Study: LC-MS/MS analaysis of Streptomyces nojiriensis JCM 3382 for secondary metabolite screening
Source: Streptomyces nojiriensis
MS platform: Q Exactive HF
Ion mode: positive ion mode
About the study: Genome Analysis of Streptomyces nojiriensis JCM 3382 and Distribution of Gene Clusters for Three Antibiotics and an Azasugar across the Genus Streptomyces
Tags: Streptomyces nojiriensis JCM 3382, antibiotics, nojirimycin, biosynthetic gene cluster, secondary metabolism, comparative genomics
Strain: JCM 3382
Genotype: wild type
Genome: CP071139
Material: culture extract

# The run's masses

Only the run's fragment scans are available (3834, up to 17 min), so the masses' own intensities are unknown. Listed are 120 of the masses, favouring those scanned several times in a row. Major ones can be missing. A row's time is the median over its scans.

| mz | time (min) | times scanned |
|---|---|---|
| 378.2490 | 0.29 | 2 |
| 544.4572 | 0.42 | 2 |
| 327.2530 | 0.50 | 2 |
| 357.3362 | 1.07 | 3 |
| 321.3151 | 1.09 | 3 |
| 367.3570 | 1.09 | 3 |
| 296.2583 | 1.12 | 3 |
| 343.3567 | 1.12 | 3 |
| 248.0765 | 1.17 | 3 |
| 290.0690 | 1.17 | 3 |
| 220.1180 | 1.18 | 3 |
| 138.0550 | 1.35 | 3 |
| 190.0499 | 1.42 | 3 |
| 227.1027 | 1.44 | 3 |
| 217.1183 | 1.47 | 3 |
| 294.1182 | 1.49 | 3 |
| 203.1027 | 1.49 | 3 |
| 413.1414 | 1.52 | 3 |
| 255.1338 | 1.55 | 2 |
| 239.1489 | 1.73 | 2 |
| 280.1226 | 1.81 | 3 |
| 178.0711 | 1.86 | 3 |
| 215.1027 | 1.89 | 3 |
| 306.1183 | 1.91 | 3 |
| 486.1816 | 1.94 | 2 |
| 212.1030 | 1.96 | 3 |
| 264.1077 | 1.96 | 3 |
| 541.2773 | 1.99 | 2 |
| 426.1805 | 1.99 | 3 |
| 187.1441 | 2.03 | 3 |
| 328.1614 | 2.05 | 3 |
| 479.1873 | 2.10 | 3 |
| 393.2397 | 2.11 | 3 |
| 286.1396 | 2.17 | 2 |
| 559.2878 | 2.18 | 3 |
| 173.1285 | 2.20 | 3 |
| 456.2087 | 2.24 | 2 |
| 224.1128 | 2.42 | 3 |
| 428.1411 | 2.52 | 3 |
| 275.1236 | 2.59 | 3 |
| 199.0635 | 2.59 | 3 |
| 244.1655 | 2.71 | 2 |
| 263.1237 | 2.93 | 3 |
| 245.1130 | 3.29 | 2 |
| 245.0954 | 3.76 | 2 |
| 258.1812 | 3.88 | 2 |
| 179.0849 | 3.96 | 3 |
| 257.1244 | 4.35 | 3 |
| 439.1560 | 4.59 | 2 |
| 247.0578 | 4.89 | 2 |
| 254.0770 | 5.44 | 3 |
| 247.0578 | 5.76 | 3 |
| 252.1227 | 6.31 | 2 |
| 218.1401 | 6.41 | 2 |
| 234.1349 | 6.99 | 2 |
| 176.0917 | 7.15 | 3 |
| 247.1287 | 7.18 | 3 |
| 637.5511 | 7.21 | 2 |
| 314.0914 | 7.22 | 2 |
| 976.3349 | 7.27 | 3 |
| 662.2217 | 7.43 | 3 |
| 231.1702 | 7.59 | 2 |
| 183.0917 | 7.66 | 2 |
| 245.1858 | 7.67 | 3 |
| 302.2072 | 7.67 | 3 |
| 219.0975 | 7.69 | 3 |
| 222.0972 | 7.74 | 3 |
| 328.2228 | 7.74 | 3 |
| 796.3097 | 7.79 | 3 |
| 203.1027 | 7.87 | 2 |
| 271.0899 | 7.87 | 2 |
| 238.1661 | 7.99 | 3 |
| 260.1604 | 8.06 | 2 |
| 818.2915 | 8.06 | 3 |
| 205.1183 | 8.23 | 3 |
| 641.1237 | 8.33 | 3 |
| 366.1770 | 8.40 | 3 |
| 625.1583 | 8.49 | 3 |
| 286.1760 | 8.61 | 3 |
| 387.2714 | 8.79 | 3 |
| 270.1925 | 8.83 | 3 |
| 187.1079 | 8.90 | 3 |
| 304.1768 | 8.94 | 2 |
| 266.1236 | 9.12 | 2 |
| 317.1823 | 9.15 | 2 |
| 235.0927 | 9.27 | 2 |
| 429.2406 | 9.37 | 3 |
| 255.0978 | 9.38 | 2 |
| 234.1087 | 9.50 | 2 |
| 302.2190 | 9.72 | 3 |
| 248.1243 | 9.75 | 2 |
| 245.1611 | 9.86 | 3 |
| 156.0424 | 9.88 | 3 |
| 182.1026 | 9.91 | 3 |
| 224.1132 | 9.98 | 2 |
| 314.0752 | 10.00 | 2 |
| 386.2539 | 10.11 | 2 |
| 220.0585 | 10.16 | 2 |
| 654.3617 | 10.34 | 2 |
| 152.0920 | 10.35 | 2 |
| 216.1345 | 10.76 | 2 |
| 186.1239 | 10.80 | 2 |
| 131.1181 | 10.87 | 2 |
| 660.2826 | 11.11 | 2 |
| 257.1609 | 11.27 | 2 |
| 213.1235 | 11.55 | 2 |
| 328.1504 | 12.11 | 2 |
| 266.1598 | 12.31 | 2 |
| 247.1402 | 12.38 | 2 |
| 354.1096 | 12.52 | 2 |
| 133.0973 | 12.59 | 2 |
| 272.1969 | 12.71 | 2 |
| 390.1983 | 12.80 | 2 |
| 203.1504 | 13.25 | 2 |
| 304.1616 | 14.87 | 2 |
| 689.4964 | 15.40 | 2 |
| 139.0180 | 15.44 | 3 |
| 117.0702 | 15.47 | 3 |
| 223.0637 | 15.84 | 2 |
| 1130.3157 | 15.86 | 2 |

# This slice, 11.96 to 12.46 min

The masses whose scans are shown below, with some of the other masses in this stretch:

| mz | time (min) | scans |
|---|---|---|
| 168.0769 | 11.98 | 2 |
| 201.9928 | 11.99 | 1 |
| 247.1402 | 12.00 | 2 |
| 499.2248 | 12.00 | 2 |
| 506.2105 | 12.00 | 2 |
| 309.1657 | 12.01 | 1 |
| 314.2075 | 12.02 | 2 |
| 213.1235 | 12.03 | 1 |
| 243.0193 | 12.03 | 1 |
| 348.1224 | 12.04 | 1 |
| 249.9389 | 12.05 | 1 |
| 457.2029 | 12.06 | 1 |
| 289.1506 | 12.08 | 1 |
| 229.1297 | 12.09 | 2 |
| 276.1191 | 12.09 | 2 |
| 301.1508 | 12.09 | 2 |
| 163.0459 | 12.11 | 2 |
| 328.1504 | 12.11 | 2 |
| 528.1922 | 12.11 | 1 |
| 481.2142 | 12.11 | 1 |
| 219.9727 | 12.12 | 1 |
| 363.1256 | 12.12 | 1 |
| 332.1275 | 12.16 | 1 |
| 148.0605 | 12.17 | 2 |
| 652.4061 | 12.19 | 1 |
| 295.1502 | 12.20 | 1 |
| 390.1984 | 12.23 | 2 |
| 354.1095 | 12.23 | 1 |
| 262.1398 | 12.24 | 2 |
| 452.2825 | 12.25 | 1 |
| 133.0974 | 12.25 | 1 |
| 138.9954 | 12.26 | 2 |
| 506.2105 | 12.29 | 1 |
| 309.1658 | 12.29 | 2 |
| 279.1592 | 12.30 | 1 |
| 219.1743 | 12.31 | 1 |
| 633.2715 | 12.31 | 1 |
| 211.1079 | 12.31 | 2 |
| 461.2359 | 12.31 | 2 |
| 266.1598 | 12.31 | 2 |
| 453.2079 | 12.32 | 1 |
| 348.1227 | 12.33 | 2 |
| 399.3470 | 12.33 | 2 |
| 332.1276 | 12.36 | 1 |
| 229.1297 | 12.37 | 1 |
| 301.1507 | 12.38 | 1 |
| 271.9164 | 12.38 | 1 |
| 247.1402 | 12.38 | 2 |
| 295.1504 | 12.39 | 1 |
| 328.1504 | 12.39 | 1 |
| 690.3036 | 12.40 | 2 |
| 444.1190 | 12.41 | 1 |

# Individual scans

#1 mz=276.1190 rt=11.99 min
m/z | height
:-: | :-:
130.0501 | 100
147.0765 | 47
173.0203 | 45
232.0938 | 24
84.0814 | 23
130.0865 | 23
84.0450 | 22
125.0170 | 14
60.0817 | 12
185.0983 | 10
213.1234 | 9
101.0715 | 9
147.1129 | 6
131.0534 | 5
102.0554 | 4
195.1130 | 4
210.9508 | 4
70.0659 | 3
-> Peaks explained: 232.0938 C8H14N3O5+, 173.0203 C5H5N2O5+, 147.0765 C5H11N2O3+, 130.0501 C5H8NO3+. The ion is C10H18N3O6+.

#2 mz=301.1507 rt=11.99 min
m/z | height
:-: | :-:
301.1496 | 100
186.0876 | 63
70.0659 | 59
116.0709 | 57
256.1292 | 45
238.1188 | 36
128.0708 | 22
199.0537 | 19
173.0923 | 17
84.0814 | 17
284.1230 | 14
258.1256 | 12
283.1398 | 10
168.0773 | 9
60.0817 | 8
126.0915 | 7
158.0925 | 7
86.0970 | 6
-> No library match. Formula: undetermined. Neutral losses: H2O to 283.1398, CH3NO to 256.1292. By mass alone: 173.0923 C7H13N2O3+, 168.0773 C7H10N3O2+, 128.0708 C6H10NO2+, 116.0709 C5H10NO2+, 84.0814 C5H10N+. Often a marker: 84.0814 (lysine or pipecolate immonium); isomers are possible.

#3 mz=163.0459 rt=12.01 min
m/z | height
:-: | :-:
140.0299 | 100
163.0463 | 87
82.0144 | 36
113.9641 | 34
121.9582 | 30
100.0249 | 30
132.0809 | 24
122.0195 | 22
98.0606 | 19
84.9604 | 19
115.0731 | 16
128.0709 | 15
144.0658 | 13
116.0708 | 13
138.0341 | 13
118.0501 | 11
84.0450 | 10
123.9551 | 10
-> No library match. Formula: undetermined. By mass alone: 118.0501 C4H8NO3+.

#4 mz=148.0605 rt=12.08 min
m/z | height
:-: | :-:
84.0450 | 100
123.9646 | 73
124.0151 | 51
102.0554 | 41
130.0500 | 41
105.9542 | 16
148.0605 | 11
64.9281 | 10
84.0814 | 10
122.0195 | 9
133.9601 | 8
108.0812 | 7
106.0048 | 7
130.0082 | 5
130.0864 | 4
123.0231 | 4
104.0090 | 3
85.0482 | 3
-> Tentatively glutamic acid, NC(CCC(=O)O)C(=O)O or a related isomer (C5H9NO4, [M+H]+).
Possible structures for C5H9NO4 [M+H]+ (probability): 32% glutamic acid, NC(CCC(=O)O)C(=O)O; 3% 4-amino-4-formyloxybutanoic acid, NC(CCC(=O)O)OC=O; 65% something else

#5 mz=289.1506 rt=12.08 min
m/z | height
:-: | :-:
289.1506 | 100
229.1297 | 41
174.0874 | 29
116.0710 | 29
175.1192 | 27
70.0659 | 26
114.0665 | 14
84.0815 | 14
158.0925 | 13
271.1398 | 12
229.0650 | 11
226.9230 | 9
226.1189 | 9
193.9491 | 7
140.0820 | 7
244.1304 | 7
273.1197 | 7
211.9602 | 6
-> Best ion formula, uncertain: C11H21N4O5+. This spectrum alone may not be enough to confirm it.

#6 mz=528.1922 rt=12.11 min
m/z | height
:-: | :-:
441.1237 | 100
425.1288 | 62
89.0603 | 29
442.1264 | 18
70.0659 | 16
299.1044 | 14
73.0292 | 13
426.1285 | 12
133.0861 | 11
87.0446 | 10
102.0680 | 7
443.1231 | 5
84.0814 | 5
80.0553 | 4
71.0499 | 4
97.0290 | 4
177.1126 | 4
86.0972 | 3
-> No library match. Formula: undetermined. By mass alone: 133.0861 C6H13O3+, 89.0603 C4H9O2+, 87.0446 C4H7O2+. Often a marker: 89.0603 (polyethylene glycol unit); isomers are possible.

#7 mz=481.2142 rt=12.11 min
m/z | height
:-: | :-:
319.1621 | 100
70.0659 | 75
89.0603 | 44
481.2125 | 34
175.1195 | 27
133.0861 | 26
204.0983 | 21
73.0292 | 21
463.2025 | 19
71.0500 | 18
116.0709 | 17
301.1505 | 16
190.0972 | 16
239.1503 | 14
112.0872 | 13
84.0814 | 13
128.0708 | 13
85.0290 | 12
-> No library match. Formula: undetermined. Neutral losses: C6H10O5 to 319.1621. By mass alone: 133.0861 C6H13O3+, 116.0709 C5H10NO2+, 112.0872 C5H10N3+, 89.0603 C4H9O2+, 84.0814 C5H10N+. Often a marker: 133.0861 (polyethylene glycol unit), 89.0603 (polyethylene glycol unit); isomers are possible.

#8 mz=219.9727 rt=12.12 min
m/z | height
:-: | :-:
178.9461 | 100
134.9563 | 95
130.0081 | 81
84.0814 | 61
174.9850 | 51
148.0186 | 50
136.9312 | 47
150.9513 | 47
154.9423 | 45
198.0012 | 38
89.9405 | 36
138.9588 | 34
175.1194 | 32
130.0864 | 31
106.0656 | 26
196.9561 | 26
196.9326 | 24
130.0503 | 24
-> Probably not a sample metabolite as such: iron adduct ion, FeC5H10NO3S+.

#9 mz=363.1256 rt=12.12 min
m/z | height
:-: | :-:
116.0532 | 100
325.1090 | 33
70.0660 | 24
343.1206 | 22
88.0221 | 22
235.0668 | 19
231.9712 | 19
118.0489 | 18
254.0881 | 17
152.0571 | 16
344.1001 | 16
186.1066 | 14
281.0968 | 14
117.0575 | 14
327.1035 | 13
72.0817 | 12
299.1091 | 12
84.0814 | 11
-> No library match. Formula: undetermined. Neutral losses: HF to 343.1206. By mass alone: 84.0814 C5H10N+.

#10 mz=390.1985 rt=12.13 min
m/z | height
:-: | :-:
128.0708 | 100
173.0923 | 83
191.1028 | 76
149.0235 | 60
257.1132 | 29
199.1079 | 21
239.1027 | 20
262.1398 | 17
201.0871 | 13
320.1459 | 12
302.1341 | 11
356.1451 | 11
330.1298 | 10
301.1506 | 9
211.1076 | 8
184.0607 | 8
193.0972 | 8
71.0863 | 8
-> Peaks explained: 191.1028 C7H15N2O4+, 173.0923 C7H13N2O3+, 128.0708 C6H10NO2+. Tentatively CC(N)C(=O)NC(CCC(=O)NC(CCCC(N)C(=O)O)C(=O)O)C(N)=O or a related isomer (C15H27N5O7, [M+H]+). Likely class: Carboxylic acids and derivatives.
Possible structures for C15H27N5O7 [M+H]+ (probability): 40% CC(N)C(=O)NC(CCC(=O)NC(CCCC(N)C(=O)O)C(=O)O)C(N)=O; 4% CC(N)C(=O)NC(CCC(=O)NC(CCCC(N)C(N)=O)C(=O)O)C(=O)O (in silico); 56% something else

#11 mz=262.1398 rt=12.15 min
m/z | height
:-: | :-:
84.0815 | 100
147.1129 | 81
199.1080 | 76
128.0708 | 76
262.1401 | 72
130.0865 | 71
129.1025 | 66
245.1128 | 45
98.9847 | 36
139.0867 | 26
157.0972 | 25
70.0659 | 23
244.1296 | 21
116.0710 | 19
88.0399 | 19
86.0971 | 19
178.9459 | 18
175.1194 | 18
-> Fragment formulas: 199.1080 C9H15N2O3+, 147.1129 C6H15N2O2+, 128.0708 C6H10NO2+, 84.0815 C5H10N+. The ion is C10H20N3O5+.

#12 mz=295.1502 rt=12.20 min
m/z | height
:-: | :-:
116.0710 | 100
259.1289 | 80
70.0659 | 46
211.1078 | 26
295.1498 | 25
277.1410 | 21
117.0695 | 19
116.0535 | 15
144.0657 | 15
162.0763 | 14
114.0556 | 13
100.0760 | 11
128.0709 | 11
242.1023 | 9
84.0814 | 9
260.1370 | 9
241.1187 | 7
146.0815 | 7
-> Peaks explained: 259.1289 C11H19N2O5+, 116.0710 C5H10NO2+. Likely formula C11H22N2O7 ([M+H]+, ion C11H23N2O7+). Likely class: Carboxylic acids and derivatives.
Possible structures for C11H22N2O7 [M+H]+ (probability): 8% NC(CCCNCC(=O)C(O)C(O)C(O)CO)C(=O)O (in silico); 3% NC(CCCNC(C=O)C(O)C(O)C(O)CO)C(=O)O (in silico); 89% something else

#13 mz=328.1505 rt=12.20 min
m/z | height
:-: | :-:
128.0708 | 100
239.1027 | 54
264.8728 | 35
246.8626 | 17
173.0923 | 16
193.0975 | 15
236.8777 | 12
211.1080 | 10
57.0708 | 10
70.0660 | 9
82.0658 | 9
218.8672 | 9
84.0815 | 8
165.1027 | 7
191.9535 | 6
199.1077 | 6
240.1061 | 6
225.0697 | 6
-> Best ion formula, uncertain: C14H22N3O6+.

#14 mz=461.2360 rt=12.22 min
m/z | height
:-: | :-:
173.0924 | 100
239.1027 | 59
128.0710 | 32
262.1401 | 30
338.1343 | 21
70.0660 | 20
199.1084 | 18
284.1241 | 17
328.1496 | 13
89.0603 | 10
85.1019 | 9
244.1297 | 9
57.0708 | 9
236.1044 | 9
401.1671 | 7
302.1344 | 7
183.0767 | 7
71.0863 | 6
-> Fragment formulas: 262.1401 C10H20N3O5+, 239.1027 C11H15N2O4+, 199.1084 C9H15N2O3+, 173.0924 C7H13N2O3+, 128.0710 C6H10NO2+, 70.0660 C4H8N+. Likely formula C18H32N6O8 ([M+H]+, ion C18H33N6O8+).
Possible structures for C18H32N6O8 [M+H]+ (probability): 21% CC(N)C(=O)NC(CCC(=O)NC(CCCC(N)C(=O)O)C(=O)NC(C)C(=O)O)C(N)=O (in silico); 79% something else

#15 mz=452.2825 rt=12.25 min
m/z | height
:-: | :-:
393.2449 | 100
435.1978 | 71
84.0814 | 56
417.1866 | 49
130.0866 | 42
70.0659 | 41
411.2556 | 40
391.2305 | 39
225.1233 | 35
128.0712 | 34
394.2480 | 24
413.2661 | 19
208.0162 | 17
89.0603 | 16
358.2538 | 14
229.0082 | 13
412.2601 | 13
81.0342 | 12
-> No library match. Formula: undetermined. By mass alone: 130.0866 C6H12NO2+, 128.0712 C6H10NO2+, 89.0603 C4H9O2+, 84.0814 C5H10N+, 81.0342 C5H5O+. Often a marker: 89.0603 (polyethylene glycol unit), 84.0814 (lysine or pipecolate immonium); isomers are possible.

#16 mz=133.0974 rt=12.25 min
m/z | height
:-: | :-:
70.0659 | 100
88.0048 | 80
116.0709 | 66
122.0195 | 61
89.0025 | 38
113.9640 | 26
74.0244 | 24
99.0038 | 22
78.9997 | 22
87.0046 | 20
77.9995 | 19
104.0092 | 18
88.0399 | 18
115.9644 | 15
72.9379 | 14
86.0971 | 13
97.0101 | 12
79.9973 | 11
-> Assigned product ions: 116.0709 C5H10NO2+, 74.0244 C2H4NO2+, 70.0659 C4H8N+. Likely formula C5H12N2O2 ([M+H]+, ion C5H13N2O2+). Some main peaks are unassigned, so the spectrum may be mixed.

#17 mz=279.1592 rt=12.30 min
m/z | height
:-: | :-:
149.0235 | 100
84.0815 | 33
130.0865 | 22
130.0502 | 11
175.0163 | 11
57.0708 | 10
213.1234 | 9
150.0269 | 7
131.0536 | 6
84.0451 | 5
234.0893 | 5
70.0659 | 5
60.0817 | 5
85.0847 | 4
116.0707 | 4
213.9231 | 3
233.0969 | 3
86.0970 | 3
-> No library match. Formula: undetermined. By mass alone: 130.0865 C6H12NO2+, 84.0815 C5H10N+. Often a marker: 84.0815 (lysine or pipecolate immonium); isomers are possible.

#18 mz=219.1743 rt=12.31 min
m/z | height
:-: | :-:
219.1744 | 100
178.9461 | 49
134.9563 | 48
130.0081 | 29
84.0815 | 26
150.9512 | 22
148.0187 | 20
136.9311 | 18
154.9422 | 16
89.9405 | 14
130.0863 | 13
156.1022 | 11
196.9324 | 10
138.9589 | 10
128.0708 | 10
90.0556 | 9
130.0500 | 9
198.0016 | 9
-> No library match. Formula: undetermined.

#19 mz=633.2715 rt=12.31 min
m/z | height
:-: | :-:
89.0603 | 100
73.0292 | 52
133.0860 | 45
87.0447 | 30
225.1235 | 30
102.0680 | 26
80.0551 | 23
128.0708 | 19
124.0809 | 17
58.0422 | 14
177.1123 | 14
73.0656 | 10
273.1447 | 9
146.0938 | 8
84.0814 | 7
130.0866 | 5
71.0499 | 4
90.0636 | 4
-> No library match. Formula: undetermined. By mass alone: 133.0860 C6H13O3+, 128.0708 C6H10NO2+, 89.0603 C4H9O2+, 87.0447 C4H7O2+, 84.0814 C5H10N+. Often a marker: 133.0860 (polyethylene glycol unit), 89.0603 (polyethylene glycol unit); isomers are possible.

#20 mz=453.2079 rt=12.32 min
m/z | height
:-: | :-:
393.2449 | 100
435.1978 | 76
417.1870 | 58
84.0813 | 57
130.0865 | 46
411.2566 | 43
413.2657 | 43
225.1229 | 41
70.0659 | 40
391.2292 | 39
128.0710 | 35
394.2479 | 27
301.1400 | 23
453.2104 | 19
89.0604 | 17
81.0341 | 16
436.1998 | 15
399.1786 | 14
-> Best ion formula, uncertain: C18H33N2O11+. Another ion of the same compound would help confirm this.

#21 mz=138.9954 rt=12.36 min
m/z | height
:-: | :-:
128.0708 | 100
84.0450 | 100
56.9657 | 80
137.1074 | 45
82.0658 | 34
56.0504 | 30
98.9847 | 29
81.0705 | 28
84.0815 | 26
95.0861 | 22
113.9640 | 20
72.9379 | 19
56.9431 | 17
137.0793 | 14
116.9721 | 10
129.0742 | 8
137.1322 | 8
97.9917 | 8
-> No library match. Formula: undetermined.

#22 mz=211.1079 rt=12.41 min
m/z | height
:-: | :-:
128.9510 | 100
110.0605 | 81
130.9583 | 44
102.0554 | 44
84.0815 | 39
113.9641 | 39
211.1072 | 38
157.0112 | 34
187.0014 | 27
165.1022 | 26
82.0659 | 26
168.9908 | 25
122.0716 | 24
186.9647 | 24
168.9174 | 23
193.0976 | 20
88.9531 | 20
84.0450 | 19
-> Best ion formula, uncertain: C10H15N2O3+. This spectrum alone may not be enough to confirm it. Some main peaks are unassigned, so the spectrum may be mixed.

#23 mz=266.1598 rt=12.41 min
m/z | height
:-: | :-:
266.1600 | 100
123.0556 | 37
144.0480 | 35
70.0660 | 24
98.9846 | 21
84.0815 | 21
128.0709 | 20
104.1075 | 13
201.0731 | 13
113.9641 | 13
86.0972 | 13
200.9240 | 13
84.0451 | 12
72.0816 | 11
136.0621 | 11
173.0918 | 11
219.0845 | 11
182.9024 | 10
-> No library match. Formula: undetermined. Neutral losses: C6H10O5 to 104.1075, C6H12O6 to 86.0972. By mass alone: 136.0621 C5H6N5+, 123.0556 C6H7N2O+, 104.1075 C5H14NO+, 84.0815 C5H10N+, 84.0451 C4H6NO+. Often a marker: 136.0621 (protonated adenine), 104.1075 (choline), 84.0815 (lysine or pipecolate immonium); isomers are possible.

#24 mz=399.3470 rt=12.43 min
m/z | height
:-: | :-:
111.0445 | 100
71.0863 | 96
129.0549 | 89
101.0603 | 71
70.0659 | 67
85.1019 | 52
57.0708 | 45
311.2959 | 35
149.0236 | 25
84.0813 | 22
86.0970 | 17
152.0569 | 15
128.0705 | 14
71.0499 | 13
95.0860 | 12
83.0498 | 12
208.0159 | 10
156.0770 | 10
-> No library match. Formula: undetermined. By mass alone: 129.0549 C6H9O3+, 111.0445 C6H7O2+, 101.0603 C5H9O2+, 85.1019 C6H13+, 84.0813 C5H10N+. Often a marker: 84.0813 (lysine or pipecolate immonium); isomers are possible.

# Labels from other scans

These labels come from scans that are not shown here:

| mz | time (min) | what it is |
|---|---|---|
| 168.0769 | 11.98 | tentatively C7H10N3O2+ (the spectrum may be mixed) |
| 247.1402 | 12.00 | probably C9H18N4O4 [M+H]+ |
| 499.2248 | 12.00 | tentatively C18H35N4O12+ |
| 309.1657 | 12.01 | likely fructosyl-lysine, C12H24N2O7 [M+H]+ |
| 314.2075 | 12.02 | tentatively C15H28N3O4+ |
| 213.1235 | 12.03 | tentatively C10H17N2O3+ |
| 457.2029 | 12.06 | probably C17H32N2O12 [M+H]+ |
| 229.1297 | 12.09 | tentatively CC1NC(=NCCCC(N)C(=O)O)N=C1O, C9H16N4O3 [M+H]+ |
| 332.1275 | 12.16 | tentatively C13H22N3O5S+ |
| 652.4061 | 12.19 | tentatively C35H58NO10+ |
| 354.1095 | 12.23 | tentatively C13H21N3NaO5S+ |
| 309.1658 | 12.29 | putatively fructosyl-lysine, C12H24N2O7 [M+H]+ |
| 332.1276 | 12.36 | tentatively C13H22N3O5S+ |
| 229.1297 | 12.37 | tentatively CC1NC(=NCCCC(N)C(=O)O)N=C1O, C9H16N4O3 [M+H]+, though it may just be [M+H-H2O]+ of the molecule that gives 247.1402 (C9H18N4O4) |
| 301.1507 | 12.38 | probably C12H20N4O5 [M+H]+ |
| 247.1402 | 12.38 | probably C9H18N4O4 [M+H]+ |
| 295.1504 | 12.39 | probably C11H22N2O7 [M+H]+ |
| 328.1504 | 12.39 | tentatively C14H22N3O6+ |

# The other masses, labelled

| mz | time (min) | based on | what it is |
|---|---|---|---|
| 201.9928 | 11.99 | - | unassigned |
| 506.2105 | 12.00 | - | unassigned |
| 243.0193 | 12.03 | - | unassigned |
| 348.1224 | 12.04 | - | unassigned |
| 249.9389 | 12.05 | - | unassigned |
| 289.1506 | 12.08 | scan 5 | tentatively C11H21N4O5+ |
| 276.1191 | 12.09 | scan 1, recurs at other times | C10H18N3O6+ (perhaps background, or a peak's tail) |
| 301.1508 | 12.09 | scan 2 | unassigned |
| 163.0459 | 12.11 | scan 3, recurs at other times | unassigned (perhaps background, or a peak's tail) |
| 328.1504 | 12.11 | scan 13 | tentatively C14H22N3O6+ |
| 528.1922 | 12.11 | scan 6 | unassigned |
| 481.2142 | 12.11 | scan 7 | unassigned |
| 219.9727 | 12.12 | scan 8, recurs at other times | probably an iron adduct ion (perhaps background, or a peak's tail) |
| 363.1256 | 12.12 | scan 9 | unassigned |
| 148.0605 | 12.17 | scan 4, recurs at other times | tentatively glutamic acid or an isomer, C5H9NO4 [M+H]+ (perhaps background, or a peak's tail) |
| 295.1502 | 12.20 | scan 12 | probably C11H22N2O7 [M+H]+ |
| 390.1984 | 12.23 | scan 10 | tentatively CC(N)C(=O)NC(CCC(=O)NC(CCCC(N)C(=O)O)C(=O)O)C(N)=O or an isomer, C15H27N5O7 [M+H]+ |
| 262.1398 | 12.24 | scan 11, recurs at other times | C10H20N3O5+ (perhaps background, or a peak's tail) |
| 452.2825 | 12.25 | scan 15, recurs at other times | unassigned (perhaps background, or a peak's tail) |
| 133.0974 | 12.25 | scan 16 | probably C5H12N2O2 [M+H]+ (the spectrum may be mixed) |
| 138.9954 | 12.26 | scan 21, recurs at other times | unassigned (perhaps background, or a peak's tail) |
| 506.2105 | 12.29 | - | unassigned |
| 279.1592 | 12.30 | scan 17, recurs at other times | unassigned (perhaps background, or a peak's tail) |
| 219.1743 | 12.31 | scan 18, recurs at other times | unassigned (perhaps background, or a peak's tail) |
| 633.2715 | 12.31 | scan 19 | unassigned |
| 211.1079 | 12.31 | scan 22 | tentatively C10H15N2O3+ (the spectrum may be mixed) |
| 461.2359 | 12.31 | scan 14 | probably C18H32N6O8 [M+H]+ |
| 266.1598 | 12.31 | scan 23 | unassigned |
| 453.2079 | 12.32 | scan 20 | tentatively C18H33N2O11+ |
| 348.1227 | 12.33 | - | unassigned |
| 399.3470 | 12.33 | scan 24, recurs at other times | unassigned (perhaps background, or a peak's tail) |
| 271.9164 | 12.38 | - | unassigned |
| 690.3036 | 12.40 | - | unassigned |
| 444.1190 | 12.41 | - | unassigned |